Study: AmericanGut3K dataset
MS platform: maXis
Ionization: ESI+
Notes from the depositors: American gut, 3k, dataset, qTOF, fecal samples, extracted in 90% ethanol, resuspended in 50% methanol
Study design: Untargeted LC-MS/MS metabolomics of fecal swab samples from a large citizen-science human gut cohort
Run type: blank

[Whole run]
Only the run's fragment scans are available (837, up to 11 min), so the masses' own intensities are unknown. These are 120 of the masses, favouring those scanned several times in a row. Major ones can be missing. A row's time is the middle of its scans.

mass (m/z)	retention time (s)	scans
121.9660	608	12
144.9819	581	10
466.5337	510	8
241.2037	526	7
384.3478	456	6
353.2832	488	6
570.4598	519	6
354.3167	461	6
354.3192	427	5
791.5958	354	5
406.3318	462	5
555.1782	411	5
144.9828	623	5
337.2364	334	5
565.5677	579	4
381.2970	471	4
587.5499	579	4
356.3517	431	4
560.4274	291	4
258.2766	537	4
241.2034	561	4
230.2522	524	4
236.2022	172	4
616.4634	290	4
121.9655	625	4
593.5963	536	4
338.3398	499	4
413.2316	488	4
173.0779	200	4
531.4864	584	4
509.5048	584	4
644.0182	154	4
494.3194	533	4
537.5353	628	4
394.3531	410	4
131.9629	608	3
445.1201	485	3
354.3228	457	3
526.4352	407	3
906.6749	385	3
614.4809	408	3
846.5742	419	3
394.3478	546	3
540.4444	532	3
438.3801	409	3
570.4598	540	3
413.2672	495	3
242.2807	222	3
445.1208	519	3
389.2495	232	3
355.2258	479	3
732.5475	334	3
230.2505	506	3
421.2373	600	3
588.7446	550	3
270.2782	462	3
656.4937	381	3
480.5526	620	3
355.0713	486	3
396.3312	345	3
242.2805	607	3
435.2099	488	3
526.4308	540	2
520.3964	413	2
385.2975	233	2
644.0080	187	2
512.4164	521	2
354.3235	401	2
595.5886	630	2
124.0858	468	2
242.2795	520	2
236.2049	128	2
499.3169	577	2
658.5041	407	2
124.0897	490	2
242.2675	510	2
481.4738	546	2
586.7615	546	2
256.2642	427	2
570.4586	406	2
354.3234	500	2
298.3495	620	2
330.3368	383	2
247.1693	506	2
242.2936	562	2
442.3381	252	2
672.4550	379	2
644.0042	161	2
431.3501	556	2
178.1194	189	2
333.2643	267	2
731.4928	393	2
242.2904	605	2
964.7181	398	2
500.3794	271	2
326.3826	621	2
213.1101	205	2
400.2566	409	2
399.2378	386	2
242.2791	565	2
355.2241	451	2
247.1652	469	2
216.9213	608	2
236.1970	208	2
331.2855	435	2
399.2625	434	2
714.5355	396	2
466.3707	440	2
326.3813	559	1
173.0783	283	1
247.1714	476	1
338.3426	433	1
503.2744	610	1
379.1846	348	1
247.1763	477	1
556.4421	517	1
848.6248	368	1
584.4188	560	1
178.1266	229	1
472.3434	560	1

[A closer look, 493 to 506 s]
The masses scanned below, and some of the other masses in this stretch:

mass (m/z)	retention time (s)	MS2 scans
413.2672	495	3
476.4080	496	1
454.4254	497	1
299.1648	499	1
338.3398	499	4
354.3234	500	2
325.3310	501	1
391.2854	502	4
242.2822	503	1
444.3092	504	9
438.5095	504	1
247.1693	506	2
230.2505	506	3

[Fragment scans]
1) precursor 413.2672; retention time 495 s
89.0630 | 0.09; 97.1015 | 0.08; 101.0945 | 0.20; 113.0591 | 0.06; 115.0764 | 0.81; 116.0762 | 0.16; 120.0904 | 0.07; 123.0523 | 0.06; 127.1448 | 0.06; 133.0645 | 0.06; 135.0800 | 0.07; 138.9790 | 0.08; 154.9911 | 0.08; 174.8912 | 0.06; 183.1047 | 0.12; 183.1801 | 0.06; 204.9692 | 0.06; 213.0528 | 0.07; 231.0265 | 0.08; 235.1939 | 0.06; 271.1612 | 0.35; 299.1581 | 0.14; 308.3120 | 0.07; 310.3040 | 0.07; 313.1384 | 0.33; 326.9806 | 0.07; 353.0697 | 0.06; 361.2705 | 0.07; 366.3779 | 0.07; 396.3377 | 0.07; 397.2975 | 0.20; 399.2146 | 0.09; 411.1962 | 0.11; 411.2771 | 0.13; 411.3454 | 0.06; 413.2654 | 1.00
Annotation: Low-mass fragments fit 97.1015 C7H13+.

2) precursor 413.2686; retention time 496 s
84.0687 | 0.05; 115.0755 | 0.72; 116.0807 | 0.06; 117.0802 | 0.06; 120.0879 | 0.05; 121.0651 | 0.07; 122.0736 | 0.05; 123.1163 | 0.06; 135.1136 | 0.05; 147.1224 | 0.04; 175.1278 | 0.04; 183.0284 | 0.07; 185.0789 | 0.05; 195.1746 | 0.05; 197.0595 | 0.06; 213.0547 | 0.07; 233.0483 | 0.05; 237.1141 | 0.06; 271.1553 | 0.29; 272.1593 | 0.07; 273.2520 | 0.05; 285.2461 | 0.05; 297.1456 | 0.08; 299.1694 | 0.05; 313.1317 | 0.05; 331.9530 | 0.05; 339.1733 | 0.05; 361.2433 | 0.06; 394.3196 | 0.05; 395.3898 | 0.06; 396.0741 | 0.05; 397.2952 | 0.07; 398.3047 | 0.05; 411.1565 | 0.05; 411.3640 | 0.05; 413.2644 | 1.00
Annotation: Low-mass fragments fit 123.1163 C9H15+, 121.0651 C8H9O+, 115.0755 C6H11O2+.

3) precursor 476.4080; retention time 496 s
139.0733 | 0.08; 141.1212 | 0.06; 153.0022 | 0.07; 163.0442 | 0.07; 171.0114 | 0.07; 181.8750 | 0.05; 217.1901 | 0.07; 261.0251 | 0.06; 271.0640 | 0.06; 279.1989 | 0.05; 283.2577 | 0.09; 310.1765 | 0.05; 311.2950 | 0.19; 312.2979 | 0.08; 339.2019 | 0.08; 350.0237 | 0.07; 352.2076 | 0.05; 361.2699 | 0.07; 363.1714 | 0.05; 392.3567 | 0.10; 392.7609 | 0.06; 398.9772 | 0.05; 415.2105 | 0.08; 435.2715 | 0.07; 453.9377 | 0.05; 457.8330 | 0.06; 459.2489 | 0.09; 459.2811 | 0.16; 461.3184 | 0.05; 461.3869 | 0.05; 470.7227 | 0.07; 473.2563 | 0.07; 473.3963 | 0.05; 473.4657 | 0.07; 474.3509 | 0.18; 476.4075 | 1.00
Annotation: Ion formula probably C28H55NNaO3+. This ion alone may not settle the call.

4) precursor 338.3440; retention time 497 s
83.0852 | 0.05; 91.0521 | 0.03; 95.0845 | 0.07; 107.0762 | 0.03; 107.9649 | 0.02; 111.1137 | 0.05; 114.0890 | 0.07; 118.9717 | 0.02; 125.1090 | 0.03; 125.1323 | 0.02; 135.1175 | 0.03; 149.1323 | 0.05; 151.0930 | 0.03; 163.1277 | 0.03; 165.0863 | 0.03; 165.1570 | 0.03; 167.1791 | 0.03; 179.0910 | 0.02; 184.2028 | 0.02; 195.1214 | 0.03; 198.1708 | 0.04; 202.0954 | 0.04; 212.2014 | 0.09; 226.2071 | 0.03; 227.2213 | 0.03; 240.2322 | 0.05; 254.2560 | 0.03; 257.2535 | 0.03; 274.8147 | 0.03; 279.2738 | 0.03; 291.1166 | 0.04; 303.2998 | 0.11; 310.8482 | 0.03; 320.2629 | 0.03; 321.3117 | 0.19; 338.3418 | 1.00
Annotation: Composition C22H44NO+; not identified further. This scan alone may not settle the call.

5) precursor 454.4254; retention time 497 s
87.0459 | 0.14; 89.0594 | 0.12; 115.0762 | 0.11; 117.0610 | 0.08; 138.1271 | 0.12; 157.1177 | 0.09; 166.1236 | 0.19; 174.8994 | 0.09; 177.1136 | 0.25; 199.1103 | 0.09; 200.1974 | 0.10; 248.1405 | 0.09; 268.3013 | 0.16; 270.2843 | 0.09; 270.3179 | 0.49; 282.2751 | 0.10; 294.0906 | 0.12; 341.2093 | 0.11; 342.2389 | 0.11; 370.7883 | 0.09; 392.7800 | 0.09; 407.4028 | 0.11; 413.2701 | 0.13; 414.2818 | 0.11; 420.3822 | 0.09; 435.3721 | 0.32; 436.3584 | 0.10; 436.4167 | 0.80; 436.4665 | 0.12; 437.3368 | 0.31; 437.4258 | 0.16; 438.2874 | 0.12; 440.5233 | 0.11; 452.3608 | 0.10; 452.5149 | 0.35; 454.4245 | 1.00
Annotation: Ion formula probably C28H56NO3+.

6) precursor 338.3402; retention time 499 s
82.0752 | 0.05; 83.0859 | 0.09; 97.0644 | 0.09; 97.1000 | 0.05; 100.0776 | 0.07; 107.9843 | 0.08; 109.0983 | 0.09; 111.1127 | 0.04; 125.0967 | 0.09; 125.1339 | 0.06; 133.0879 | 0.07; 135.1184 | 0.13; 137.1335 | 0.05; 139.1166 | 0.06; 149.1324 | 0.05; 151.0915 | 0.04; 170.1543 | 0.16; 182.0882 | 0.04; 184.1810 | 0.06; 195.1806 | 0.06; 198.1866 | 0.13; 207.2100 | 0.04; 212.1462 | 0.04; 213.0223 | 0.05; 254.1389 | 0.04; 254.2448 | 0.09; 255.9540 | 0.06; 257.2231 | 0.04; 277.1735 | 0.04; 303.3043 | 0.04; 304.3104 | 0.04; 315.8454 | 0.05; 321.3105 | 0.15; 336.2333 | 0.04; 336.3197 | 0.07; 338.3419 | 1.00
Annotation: Tentatively the lipid FA 22:1 amide (C22H43NO, [M+H]+).

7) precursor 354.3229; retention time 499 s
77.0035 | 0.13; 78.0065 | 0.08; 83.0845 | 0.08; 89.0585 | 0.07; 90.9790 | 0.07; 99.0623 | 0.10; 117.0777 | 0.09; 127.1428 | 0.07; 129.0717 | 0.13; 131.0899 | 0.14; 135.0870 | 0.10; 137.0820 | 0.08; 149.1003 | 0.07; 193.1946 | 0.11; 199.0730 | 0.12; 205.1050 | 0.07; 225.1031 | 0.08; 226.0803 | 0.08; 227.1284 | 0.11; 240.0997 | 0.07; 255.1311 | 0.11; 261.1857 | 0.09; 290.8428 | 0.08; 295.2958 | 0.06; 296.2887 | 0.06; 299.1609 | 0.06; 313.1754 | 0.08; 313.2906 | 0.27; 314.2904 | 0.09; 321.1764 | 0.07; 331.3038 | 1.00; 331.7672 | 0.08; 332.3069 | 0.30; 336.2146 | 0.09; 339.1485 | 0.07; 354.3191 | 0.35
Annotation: Low-mass fragments fit 83.0845 C6H11+.

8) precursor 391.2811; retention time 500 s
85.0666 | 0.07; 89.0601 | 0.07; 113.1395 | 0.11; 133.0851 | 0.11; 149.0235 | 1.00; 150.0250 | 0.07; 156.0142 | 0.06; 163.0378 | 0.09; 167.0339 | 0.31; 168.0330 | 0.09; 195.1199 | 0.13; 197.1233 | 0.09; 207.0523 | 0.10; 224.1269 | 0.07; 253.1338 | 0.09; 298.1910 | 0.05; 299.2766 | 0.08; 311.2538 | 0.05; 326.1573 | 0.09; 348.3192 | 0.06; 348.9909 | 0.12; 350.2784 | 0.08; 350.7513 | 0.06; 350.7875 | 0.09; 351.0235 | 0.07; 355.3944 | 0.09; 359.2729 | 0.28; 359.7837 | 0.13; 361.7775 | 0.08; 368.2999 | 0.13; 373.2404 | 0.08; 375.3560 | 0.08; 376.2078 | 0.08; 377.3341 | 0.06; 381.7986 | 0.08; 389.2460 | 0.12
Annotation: Ion formula probably C22H40NaO4+.

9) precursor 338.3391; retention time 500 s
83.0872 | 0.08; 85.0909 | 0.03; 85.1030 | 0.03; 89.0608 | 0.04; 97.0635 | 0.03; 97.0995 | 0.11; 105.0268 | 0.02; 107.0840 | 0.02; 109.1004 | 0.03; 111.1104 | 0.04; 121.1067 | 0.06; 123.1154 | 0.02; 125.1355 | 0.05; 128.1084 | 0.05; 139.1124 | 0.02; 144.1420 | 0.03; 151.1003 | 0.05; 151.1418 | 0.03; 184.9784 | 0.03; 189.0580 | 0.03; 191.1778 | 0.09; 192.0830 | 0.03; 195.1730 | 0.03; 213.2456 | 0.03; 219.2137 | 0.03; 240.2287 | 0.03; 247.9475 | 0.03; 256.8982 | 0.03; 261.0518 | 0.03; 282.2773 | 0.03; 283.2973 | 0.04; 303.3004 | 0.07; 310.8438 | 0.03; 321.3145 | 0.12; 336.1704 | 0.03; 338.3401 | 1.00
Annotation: Composition C22H44NO+; not identified further. This scan alone may not settle the call.

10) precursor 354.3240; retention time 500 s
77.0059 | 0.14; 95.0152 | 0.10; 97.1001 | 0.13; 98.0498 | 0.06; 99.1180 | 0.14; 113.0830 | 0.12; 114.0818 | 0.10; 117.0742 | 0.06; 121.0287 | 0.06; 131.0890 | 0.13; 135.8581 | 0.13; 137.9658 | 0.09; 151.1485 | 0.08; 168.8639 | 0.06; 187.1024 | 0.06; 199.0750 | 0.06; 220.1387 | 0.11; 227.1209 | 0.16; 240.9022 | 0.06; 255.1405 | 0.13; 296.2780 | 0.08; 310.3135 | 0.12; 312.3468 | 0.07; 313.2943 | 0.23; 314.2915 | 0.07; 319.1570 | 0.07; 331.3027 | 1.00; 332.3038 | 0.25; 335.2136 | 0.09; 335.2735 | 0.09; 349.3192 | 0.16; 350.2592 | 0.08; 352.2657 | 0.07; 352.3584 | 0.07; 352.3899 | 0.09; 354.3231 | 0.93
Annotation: Low-mass fragments fit 151.1485 C11H19+, 97.1001 C7H13+.

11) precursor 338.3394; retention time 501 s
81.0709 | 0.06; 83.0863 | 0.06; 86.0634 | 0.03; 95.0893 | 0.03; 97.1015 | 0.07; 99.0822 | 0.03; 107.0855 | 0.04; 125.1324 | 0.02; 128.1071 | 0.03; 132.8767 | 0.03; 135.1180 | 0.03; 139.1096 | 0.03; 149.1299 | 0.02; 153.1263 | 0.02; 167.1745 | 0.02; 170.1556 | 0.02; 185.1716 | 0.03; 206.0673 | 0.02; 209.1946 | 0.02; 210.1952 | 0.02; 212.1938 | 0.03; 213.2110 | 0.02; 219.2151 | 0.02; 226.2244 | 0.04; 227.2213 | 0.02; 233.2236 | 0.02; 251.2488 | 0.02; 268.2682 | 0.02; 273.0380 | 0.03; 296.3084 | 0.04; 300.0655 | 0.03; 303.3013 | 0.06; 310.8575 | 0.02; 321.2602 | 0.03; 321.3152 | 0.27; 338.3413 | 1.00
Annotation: Tentatively the lipid FA 22:1 amide (C22H43NO, [M+H]+). This scan alone may not settle the call.
Fragment ions: 83.0863 C6H11+; 97.1015 C7H13+; 107.0855 C8H11+; 125.1324 C9H17+; 128.1071 C7H14NO+; 153.1263 C10H17O+ (C12H27N lost); 321.3152 C22H41O+ (NH3 lost); 338.3413 C22H44NO+ precursor

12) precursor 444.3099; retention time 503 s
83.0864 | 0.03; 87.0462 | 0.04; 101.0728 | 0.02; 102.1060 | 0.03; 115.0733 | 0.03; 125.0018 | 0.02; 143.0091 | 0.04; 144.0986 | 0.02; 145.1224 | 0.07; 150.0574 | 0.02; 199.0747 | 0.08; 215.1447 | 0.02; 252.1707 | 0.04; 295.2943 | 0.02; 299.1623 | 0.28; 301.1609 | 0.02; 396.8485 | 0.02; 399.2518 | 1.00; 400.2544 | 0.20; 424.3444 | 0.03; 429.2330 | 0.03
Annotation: Precursor loses C2H7N to 399.2518. Low-mass fragments fit 145.1224 C8H17O2+.

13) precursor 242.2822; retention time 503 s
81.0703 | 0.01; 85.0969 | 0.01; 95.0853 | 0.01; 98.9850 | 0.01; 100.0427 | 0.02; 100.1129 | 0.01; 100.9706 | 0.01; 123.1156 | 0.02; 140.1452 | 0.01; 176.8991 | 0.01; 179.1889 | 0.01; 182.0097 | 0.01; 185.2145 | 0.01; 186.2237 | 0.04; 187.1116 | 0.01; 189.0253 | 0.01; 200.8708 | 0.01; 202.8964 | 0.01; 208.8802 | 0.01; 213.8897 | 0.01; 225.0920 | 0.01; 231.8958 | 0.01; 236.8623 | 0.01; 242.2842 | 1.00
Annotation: Unknown.

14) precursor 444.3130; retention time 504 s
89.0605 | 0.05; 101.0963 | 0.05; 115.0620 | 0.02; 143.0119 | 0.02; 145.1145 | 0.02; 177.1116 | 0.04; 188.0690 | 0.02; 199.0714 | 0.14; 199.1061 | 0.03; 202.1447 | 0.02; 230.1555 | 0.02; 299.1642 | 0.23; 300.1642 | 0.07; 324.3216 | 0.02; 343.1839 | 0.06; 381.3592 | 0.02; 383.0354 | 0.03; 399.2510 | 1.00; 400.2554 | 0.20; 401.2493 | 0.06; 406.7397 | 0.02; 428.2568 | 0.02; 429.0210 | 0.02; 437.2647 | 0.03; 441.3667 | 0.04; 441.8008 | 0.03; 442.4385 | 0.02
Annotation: Ranked ion formulas (unconfirmed): C27H42NO4+, score 0.10. Low-mass fragments fit 101.0963 C6H13O+, 89.0605 C4H9O2+.

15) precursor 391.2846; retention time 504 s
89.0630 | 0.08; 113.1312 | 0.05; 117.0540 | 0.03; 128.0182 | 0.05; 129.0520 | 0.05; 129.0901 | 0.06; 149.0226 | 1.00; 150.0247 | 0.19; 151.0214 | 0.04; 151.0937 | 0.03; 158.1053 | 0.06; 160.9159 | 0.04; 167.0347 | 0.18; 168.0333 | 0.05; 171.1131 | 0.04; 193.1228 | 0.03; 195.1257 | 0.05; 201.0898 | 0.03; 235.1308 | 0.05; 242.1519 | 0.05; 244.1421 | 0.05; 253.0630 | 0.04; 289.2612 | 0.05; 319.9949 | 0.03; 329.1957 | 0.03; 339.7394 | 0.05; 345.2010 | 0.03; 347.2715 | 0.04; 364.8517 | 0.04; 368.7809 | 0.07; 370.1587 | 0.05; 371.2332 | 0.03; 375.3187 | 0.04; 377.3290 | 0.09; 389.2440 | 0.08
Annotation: Likely formula C24H38O4 ([M+H]+, ion C24H39O4+). Likely class: Benzene and substituted derivatives.
Fragment ions: 113.1312 C8H17+; 129.0901 C7H13O2+; 149.0226 C8H5O3+

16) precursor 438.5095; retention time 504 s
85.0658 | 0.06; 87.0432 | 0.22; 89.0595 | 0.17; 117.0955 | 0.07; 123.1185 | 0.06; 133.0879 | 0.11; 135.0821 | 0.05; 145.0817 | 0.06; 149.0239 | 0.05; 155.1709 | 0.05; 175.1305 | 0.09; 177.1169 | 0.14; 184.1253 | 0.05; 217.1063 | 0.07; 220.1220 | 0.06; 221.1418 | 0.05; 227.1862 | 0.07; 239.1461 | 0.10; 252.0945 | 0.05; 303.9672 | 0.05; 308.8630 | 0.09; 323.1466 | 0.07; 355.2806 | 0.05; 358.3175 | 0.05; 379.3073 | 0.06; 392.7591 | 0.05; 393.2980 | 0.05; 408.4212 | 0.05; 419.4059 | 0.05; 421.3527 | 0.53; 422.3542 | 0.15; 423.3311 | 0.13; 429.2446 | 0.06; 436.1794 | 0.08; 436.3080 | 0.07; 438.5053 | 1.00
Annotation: Low-mass fragments fit 89.0595 C4H9O2+, 87.0432 C4H7O2+. Often a marker: 89.0595 (polyethylene glycol unit); isomers are possible.

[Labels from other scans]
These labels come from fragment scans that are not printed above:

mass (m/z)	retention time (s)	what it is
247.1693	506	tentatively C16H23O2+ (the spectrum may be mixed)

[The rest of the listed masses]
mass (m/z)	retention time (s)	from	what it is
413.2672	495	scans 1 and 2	unknown
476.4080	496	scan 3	tentatively C28H55NNaO3+
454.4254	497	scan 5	tentatively C28H56NO3+
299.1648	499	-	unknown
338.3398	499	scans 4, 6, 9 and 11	tentatively FA 22:1 amide, C22H43NO [M+H]+, usually a lab contaminant
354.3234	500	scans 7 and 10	unknown
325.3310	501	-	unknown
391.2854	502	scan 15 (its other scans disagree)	probably C24H38O4 [M+H]+
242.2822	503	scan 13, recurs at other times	unknown (perhaps background, or a peak's tail)
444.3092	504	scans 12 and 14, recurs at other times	unknown (perhaps background, or a peak's tail)
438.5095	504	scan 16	unknown
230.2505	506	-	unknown